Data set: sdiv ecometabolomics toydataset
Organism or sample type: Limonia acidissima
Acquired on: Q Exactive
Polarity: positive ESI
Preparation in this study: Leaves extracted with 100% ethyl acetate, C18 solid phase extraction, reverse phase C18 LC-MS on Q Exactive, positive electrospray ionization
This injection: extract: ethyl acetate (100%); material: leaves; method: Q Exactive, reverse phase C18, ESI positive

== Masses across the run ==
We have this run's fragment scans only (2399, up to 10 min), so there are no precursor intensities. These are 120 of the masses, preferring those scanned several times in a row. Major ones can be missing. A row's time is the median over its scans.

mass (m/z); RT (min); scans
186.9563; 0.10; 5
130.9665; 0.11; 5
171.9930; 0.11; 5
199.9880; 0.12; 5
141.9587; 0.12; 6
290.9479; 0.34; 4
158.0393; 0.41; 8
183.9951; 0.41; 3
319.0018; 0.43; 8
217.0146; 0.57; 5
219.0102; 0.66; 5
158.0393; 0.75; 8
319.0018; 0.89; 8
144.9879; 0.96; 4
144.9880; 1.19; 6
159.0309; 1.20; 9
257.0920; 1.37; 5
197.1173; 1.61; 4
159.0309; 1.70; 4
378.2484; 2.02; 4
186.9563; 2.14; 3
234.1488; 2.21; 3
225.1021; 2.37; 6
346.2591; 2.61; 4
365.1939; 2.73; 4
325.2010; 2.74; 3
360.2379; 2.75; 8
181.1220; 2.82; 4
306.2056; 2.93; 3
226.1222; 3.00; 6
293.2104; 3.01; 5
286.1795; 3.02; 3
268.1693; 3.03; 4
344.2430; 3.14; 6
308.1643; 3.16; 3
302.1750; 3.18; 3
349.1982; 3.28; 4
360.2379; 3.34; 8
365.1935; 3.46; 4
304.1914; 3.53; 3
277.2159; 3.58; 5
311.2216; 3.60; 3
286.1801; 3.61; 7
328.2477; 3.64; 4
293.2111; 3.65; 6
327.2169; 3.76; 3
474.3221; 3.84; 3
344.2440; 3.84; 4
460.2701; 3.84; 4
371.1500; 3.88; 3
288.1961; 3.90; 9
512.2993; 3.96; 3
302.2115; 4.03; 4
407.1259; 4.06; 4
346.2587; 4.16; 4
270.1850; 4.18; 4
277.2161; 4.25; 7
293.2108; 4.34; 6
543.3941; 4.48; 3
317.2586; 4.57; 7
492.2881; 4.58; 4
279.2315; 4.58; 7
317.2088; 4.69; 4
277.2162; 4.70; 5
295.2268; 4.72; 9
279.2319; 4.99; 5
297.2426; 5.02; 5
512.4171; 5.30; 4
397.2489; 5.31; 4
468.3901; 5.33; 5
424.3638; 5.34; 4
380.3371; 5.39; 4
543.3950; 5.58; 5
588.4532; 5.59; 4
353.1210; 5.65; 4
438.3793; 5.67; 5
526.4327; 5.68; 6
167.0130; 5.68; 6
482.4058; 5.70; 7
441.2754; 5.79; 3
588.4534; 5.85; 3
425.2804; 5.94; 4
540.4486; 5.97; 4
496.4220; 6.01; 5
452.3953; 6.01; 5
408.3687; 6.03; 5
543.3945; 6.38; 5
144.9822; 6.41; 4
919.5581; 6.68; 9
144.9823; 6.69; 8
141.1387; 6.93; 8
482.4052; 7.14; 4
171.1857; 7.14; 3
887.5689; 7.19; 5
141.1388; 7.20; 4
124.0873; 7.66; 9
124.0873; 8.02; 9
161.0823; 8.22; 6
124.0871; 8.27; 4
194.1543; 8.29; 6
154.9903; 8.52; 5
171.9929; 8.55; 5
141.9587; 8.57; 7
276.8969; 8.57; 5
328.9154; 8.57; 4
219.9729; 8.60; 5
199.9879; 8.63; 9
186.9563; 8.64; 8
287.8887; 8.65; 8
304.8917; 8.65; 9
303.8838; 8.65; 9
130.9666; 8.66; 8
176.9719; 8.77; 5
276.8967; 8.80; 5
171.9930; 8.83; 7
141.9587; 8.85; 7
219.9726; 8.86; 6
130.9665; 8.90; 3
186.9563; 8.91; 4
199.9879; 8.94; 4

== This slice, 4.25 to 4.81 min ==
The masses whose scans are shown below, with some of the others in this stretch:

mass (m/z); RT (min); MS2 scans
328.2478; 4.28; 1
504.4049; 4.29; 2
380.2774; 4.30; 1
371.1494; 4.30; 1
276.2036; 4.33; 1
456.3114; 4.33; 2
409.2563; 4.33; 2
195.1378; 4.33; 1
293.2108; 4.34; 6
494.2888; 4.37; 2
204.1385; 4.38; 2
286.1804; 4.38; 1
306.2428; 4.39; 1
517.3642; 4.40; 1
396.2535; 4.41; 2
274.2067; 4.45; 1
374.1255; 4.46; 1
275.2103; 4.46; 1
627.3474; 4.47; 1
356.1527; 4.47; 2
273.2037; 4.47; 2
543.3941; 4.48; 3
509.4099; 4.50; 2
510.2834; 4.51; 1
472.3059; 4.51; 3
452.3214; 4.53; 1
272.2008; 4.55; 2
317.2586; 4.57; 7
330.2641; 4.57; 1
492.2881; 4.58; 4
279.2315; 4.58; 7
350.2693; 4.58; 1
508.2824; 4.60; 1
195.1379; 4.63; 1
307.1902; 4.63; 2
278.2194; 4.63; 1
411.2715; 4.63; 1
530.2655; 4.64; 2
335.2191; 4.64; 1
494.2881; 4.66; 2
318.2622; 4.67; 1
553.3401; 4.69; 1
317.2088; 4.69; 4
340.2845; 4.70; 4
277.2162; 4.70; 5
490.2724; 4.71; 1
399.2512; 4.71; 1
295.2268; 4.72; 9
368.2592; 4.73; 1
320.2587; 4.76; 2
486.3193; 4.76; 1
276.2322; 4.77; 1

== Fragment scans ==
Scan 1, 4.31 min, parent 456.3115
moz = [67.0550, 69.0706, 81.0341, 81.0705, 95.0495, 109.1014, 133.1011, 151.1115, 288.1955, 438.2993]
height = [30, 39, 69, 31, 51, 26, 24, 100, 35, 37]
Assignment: Ion formula C28H42NO4+; adduct and structure open. (p = 0.99).
Peak assignments:
- 438.2993 C28H40NO3+ (H2O lost)
- 288.1955 C18H26NO2+
- 151.1115 C10H15O+
- 133.1011 C10H13+
- 109.1014 C8H13+
- 95.0495 C6H7O+
- 81.0705 C6H9+
- 81.0341 C5H5O+
- 69.0706 C5H9+
- 67.0550 C5H7+

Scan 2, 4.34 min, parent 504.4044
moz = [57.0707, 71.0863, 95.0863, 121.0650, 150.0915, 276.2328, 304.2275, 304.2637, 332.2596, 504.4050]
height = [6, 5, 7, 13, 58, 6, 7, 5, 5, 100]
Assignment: Ion formula probably C31H54NO4+. (p = 0.65).
Peak assignments:
- 504.4050 C31H54NO4+ (precursor)
- 332.2596 C21H34NO2+
- 304.2637 C20H34NO+
- 304.2275 C19H30NO2+
- 276.2328 C18H30NO+
- 150.0915 C9H12NO+
- 121.0650 C8H9O+
- 95.0863 C7H11+
- 71.0863 C5H11+
- 57.0707 C4H9+

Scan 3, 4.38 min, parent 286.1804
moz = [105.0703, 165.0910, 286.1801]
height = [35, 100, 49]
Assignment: Ion formula C18H24NO2+; adduct and structure open. (p = 1.00).
Peak assignments:
- 286.1801 C18H24NO2+ (precursor)
- 165.0910 C10H13O2+
- 105.0703 C8H9+

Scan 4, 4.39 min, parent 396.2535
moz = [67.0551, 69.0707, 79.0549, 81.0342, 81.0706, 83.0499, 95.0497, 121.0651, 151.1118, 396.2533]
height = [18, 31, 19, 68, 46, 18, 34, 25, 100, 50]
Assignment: Ion formula C25H34NO3+; adduct and structure open. (p = 0.98).
Peak assignments:
- 396.2533 C25H34NO3+ (precursor)
- 151.1118 C10H15O+
- 121.0651 C8H9O+
- 95.0497 C6H7O+
- 83.0499 C5H7O+
- 81.0706 C6H9+
- 81.0342 C5H5O+
- 79.0549 C6H7+
- 69.0707 C5H9+
- 67.0551 C5H7+

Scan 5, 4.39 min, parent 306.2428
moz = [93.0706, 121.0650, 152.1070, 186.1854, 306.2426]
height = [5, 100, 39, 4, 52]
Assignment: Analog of N-[2-(4-hydroxyphenyl)ethyl]decanamide (CCCCCCCCCC(=O)NCCc1ccc(O)cc1); mass difference +14.0157, +CH2. Ion C19H32NO2+, neutral C19H31NO2. Likely change: one more CH2 (methylated form or homolog).
Peak assignments:
- 306.2426 C19H32NO2+ (precursor)
- 186.1854 C11H24NO+
- 152.1070 C9H14NO+
- 121.0650 C8H9O+
- 93.0706 C7H9+

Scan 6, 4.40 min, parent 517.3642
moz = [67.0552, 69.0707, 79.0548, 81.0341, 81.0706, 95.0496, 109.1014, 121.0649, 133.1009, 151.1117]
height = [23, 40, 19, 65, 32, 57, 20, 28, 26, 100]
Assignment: Formula candidates: C30H49N2O5+, score 0.35. Small ions: 133.1009 C10H13+, 109.1014 C8H13+, 95.0496 C6H7O+, 81.0706 C6H9+, 81.0341 C5H5O+, 79.0548 C6H7+, 69.0707 C5H9+, 67.0552 C5H7+.

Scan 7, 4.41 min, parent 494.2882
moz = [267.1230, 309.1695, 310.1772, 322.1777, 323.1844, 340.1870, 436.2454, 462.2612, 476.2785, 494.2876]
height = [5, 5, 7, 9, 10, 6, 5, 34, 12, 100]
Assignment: Formula candidates: C28H41NNaO5+, score 0.28. Precursor loses H2O to 476.2785, CH4O to 462.2612.

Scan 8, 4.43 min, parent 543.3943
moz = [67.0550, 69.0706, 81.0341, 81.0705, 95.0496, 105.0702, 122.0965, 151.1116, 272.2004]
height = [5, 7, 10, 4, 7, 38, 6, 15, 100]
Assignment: Ion formula probably C36H51N2O2+. (p = 0.70).
Peak assignments:
- 272.2004 C18H26NO+
- 151.1116 C10H15O+
- 122.0965 C8H12N+
- 105.0702 C8H9+
- 95.0496 C6H7O+
- 81.0705 C6H9+
- 81.0341 C5H5O+
- 69.0706 C5H9+
- 67.0550 C5H7+

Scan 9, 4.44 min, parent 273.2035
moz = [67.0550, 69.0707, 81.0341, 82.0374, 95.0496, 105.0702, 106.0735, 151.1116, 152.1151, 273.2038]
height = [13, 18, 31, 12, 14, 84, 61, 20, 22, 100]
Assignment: Small ions: 69.0707 C5H9+, 67.0550 C5H7+.

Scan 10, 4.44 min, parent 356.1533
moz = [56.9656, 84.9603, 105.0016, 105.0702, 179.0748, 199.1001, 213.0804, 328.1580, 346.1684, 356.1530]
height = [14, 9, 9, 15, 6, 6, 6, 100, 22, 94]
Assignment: Formula candidates: C17H26NO5S+, score 0.21. Precursor loses CO to 328.1580. Small ions: 105.0702 C8H9+.

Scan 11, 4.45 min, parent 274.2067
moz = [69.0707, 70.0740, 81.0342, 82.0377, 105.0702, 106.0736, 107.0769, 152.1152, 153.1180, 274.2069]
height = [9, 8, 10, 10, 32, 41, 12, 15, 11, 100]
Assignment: Small ions: 69.0707 C5H9+.

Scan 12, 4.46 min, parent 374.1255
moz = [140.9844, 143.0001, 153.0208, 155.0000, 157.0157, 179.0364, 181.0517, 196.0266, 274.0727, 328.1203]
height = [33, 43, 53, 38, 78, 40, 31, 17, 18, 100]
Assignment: Formula candidates: C18H21N3O4P+, score 0.14. Precursor loses CH2O2 to 328.1203.

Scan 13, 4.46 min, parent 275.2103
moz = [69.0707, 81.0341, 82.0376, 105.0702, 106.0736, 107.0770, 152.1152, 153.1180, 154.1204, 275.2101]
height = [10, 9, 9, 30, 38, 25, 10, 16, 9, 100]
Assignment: Small ions: 105.0702 C8H9+, 81.0341 C5H5O+, 69.0707 C5H9+.

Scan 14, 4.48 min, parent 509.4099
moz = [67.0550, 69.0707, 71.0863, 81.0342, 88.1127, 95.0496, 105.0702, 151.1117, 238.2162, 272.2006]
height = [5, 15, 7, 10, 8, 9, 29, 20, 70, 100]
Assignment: Formula candidates: C33H53N2O2+, score 0.49. Small ions: 105.0702 C8H9+, 95.0496 C6H7O+, 88.1127 C5H14N+, 81.0342 C5H5O+, 71.0863 C5H11+, 69.0707 C5H9+, 67.0550 C5H7+.

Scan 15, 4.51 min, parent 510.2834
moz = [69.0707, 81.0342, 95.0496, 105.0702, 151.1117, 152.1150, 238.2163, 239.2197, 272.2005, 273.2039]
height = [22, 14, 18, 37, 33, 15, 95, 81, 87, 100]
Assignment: Small ions: 105.0702 C8H9+, 95.0496 C6H7O+, 81.0342 C5H5O+, 69.0707 C5H9+.

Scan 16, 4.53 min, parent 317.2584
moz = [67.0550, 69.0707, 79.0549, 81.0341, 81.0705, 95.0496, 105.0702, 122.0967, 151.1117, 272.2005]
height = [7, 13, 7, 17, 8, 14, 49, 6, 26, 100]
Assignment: Ion formula probably C20H33N2O+. (p = 0.81).
Peak assignments:
- 272.2005 C18H26NO+ (C2H7N lost)
- 151.1117 C10H15O+
- 122.0967 C8H12N+
- 105.0702 C8H9+
- 95.0496 C6H7O+
- 81.0705 C6H9+
- 81.0341 C5H5O+
- 79.0549 C6H7+
- 69.0707 C5H9+
- 67.0550 C5H7+

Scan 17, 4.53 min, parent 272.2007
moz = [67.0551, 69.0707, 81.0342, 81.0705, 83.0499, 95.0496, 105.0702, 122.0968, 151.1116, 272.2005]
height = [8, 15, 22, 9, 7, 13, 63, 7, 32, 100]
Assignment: [M+H]+, C18H25NO, C(=CC=CC(=O)NCCc1ccccc1)CCCCC, N-(2-phenylethyl)deca-2,4-dienamide [level 2] Regioisomers cannot be ruled out by MS2. (Lipids and lipid-like molecules / Fatty Acyls).
Peak assignments:
- 272.2005 C18H26NO+ (precursor)
- 151.1116 C10H15O+ (*C(=O)C=CC=CCCCCC)
- 122.0968 C8H12N+ (*NCCc1ccccc1)
- 105.0702 C8H9+ (*CCc1ccccc1)
- 95.0496 C6H7O+
- 83.0499 C5H7O+
- 81.0705 C6H9+
- 81.0342 C5H5O+
- 69.0707 C5H9+
- 67.0551 C5H7+

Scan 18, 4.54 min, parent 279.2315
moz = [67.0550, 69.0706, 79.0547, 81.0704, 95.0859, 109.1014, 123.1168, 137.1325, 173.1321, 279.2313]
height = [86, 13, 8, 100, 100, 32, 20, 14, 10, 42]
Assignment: Ion formula C18H31O2+; adduct and structure open. (p = 1.00). Class: Fatty Acyls.
Peak assignments:
- 279.2313 C18H31O2+ (precursor)
- 137.1325 C10H17+
- 123.1168 C9H15+
- 109.1014 C8H13+
- 95.0859 C7H11+
- 81.0704 C6H9+
- 79.0547 C6H7+
- 69.0706 C5H9+
- 67.0550 C5H7+

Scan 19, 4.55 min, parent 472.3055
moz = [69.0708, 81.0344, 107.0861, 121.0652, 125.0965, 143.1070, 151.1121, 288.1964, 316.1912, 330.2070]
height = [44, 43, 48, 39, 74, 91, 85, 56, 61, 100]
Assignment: Ion formula C28H42NO5+; adduct and structure open. (p = 0.96).
Peak assignments:
- 330.2070 C20H28NO3+
- 316.1912 C19H26NO3+
- 288.1964 C18H26NO2+
- 151.1121 C10H15O+
- 143.1070 C8H15O2+
- 125.0965 C8H13O+
- 121.0652 C8H9O+
- 107.0861 C8H11+
- 81.0344 C5H5O+
- 69.0708 C5H9+

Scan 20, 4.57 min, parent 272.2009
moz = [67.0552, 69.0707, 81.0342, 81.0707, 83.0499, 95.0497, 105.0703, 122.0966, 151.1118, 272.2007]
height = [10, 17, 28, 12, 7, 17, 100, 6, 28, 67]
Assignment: Putatively N-(2-phenylethyl)deca-2,4-dienamide (C18H25NO, [M+H]+): CCCCCC=CC=CC(=O)NCCc1ccccc1. Compound class: Lipids and lipid-like molecules > Fatty Acyls.
Peak assignments:
- 272.2007 C18H26NO+ (precursor)
- 151.1118 C10H15O+ (*C(=O)C=CC=CCCCCC)
- 122.0966 C8H12N+ (*NCCc1ccccc1)
- 105.0703 C8H9+ (*CCc1ccccc1)
- 95.0497 C6H7O+
- 83.0499 C5H7O+
- 81.0707 C6H9+
- 81.0342 C5H5O+
- 69.0707 C5H9+
- 67.0552 C5H7+

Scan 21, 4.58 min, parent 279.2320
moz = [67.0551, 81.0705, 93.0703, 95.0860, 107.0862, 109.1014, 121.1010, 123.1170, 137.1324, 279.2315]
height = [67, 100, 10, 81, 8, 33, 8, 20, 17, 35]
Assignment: Ion formula C18H31O2+; adduct and structure open. (p = 1.00). Class: Fatty Acyls.
Peak assignments:
- 279.2315 C18H31O2+ (precursor)
- 137.1324 C10H17+
- 123.1170 C9H15+
- 121.1010 C9H13+
- 109.1014 C8H13+
- 107.0862 C8H11+
- 95.0860 C7H11+
- 93.0703 C7H9+
- 81.0705 C6H9+
- 67.0551 C5H7+

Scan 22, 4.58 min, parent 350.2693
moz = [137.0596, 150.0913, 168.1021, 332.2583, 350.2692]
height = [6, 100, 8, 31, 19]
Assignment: Ion C21H36NO3+, likely [M+H]+ of C21H35NO3; structure open. (p = 0.99).
Ranked candidates for C21H35NO3 [M+H]+:
- CCCCCCCCCCCC(=O)N(C)CC(O)c1cccc(O)c1 (in silico) 0.11
- CCCCCCCCCCCC(=O)Oc1cccc(C(O)CNC)c1 (in silico) 0.05
- CCCCCCCCCCCC(=O)N(C)CC(O)c1ccc(O)cc1 (in silico) 0.03
- something else 0.81
Peak assignments:
- 350.2692 C21H36NO3+ (precursor)
- 332.2583 C21H34NO2+ (H2O lost)
- 168.1021 C9H14NO2+
- 150.0913 C9H12NO+
- 137.0596 C8H9O2+

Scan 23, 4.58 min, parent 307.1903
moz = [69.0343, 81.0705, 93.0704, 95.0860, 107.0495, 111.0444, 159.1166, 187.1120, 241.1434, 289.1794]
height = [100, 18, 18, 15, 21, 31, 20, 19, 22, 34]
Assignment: Ion formula C18H27O4+; adduct and structure open. (p = 0.97).
Peak assignments:
- 289.1794 C18H25O3+ (H2O lost)
- 241.1434 C13H21O4+ (C5H6 lost)
- 187.1120 C13H15O+
- 159.1166 C12H15+
- 111.0444 C6H7O2+
- 107.0495 C7H7O+
- 95.0860 C7H11+
- 93.0704 C7H9+
- 81.0705 C6H9+
- 69.0343 C4H5O+

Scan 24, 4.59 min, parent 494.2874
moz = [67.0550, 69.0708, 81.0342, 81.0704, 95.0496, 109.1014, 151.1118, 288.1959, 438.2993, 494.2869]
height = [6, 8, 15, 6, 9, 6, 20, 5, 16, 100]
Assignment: Ion formula C28H41NNaO5+; adduct and structure open. This ion alone may not settle the call. (p = 0.94).
Peak assignments:
- 494.2869 C28H41NNaO5+ (precursor)
- 288.1959 C18H26NO2+
- 151.1118 C10H15O+
- 109.1014 C8H13+
- 95.0496 C6H7O+
- 81.0704 C6H9+
- 81.0342 C5H5O+
- 69.0708 C5H9+
- 67.0550 C5H7+

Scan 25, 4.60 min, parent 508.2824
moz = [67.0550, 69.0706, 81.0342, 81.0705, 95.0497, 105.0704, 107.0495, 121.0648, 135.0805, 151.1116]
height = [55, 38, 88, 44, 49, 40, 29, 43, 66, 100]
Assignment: Formula candidates: C27H43NO6P+, score 0.34. Small ions: 107.0495 C7H7O+, 105.0704 C8H9+, 95.0497 C6H7O+, 81.0705 C6H9+, 81.0342 C5H5O+, 69.0706 C5H9+, 67.0550 C5H7+.

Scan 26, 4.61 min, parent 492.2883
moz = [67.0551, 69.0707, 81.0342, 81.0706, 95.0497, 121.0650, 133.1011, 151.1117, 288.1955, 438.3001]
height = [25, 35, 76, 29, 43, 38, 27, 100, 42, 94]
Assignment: Small ions: 133.1011 C10H13+, 95.0497 C6H7O+, 81.0706 C6H9+, 81.0342 C5H5O+, 69.0707 C5H9+, 67.0551 C5H7+.

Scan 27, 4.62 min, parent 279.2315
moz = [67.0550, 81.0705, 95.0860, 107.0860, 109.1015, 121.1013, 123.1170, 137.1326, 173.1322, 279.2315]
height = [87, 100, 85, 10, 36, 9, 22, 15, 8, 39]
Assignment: Ion formula C18H31O2+; adduct and structure open. (p = 1.00). Class: Fatty Acyls.
Peak assignments:
- 279.2315 C18H31O2+ (precursor)
- 137.1326 C10H17+
- 123.1170 C9H15+
- 121.1013 C9H13+
- 109.1015 C8H13+
- 107.0860 C8H11+
- 95.0860 C7H11+
- 81.0705 C6H9+
- 67.0550 C5H7+

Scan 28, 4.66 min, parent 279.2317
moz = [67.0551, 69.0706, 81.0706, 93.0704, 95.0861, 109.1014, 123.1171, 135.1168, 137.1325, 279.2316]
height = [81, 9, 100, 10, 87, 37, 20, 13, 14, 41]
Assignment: Ion formula C18H31O2+; adduct and structure open. (p = 1.00). Class: Fatty Acyls.
Peak assignments:
- 279.2316 C18H31O2+ (precursor)
- 137.1325 C10H17+
- 135.1168 C10H15+
- 123.1171 C9H15+
- 109.1014 C8H13+
- 95.0861 C7H11+
- 93.0704 C7H9+
- 81.0706 C6H9+
- 69.0706 C5H9+
- 67.0551 C5H7+

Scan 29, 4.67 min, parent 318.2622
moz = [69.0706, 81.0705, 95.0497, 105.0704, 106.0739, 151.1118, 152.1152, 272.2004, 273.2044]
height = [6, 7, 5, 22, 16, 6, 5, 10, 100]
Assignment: Ion formula probably C20H33N2O+. The selected precursor is its M+1 isotope peak.

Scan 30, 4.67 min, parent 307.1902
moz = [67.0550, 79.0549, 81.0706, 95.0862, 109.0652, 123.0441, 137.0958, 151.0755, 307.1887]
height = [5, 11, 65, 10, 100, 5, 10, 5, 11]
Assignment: Ion formula C18H27O4+; adduct and structure open. (p = 1.00).
Peak assignments:
- 307.1887 C18H27O4+ (precursor)
- 151.0755 C9H11O2+
- 137.0958 C9H13O+
- 123.0441 C7H7O2+
- 109.0652 C7H9O+
- 95.0862 C7H11+
- 81.0706 C6H9+
- 79.0549 C6H7+
- 67.0550 C5H7+

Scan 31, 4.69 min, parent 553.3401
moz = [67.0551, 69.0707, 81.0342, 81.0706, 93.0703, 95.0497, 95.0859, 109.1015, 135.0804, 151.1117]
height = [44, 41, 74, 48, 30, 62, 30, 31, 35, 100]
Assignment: Formula candidates: C29H50N2O6P+, score 0.13; C30H49O9+, score 0.10. Small ions: 109.1015 C8H13+, 95.0859 C7H11+, 95.0497 C6H7O+, 93.0703 C7H9+, 81.0706 C6H9+, 81.0342 C5H5O+, 69.0707 C5H9+, 67.0551 C5H7+.

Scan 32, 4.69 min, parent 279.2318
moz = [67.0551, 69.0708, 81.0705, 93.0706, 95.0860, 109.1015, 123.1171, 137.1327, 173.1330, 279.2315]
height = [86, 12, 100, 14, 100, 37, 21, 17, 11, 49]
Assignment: Ion formula C18H31O2+; adduct and structure open. (p = 1.00). Class: Fatty Acyls.
Peak assignments:
- 279.2315 C18H31O2+ (precursor)
- 137.1327 C10H17+
- 123.1171 C9H15+
- 109.1015 C8H13+
- 95.0860 C7H11+
- 93.0706 C7H9+
- 81.0705 C6H9+
- 69.0708 C5H9+
- 67.0551 C5H7+

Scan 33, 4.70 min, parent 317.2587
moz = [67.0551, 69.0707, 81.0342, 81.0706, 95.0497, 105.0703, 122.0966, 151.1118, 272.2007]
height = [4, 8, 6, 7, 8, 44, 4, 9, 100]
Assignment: Ion formula probably C20H33N2O+. (p = 0.81).
Peak assignments:
- 272.2007 C18H26NO+ (C2H7N lost)
- 151.1118 C10H15O+
- 122.0966 C8H12N+
- 105.0703 C8H9+
- 95.0497 C6H7O+
- 81.0706 C6H9+
- 81.0342 C5H5O+
- 69.0707 C5H9+
- 67.0551 C5H7+

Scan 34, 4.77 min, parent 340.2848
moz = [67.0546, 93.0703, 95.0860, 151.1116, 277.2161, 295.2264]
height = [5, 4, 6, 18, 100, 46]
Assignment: Ion formula C20H38NO3+; adduct and structure open. (p = 1.00).
Ranked candidates for C20H34O3 [M+NH4]+:
- 11-(5-pentylfuran-2-yl)undecanoic acid, CCCCCc1ccc(CCCCCCCCCCC(=O)O)o1 0.38
- CCCc1oc(CCCCCCCCCCC(=O)O)c(C)c1C 0.05
- ethyl 9-(5-pentylfuran-2-yl)nonanoate, CCCCCc1ccc(CCCCCCCCC(=O)OCC)o1 0.04
- something else 0.53
Peak assignments:
- 295.2264 C18H31O3+ (C2H7N lost)
- 277.2161 C18H29O2+
- 151.1116 C10H15O+
- 95.0860 C7H11+
- 93.0703 C7H9+
- 67.0546 C5H7+

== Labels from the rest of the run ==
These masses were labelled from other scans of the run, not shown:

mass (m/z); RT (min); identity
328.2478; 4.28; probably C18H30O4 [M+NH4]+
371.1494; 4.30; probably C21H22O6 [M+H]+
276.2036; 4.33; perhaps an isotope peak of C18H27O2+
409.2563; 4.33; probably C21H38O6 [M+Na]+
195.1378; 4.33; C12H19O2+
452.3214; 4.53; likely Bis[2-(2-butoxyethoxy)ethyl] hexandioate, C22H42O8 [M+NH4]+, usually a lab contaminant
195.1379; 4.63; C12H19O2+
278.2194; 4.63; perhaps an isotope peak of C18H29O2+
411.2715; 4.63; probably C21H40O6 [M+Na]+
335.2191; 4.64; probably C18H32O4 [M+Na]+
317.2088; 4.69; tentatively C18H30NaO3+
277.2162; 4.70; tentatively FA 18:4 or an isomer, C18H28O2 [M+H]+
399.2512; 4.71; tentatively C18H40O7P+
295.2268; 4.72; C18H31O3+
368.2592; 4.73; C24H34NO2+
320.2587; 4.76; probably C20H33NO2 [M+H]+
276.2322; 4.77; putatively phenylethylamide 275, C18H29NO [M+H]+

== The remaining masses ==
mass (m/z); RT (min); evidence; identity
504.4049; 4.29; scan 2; tentatively C31H54NO4+
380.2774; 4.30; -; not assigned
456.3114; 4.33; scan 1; C28H42NO4+
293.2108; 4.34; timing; probably [M+H-H2O]+ of the molecule that gives 328.2478 (C18H30O4)
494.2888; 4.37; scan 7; not assigned
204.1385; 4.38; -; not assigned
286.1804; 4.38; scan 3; C18H24NO2+
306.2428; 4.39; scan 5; C19H32NO2+
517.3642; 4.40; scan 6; not assigned
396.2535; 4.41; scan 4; C25H34NO3+
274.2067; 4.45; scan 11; not assigned
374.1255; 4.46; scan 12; not assigned
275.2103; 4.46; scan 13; not assigned
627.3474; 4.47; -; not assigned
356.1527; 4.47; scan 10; not assigned
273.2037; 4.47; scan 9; not assigned
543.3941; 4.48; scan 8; tentatively C36H51N2O2+
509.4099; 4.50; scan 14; not assigned
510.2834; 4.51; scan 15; not assigned
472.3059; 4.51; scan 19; C28H42NO5+
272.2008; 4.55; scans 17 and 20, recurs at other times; putatively N-(2-phenylethyl)deca-2,4-dienamide, C18H25NO [M+H]+ (perhaps background, or a peak's tail)
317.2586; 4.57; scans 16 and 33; tentatively C20H33N2O+
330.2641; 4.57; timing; probably [M+NH4]+ of the molecule that gives 335.2191 (C18H32O4)
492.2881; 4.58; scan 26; not assigned
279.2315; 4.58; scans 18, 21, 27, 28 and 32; C18H31O2+
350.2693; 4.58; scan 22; probably C21H35NO3 [M+H]+
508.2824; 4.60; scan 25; not assigned
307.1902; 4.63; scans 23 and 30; C18H27O4+
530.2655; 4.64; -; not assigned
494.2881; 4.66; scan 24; probably C28H41NNaO5+
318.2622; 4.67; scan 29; perhaps an isotope peak of C20H33N2O+
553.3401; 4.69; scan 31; not assigned
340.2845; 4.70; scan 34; C20H38NO3+
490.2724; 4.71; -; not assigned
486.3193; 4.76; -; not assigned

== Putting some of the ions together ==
- At 4.28 min, 2 masses probably come from one molecule, C18H30O4: 328.2478 [M+NH4]+ and 293.2108 [M+H-H2O]+.
- At 4.64 min, 2 masses probably come from one molecule, C18H32O4: 335.2191 [M+Na]+ and 330.2641 [M+NH4]+.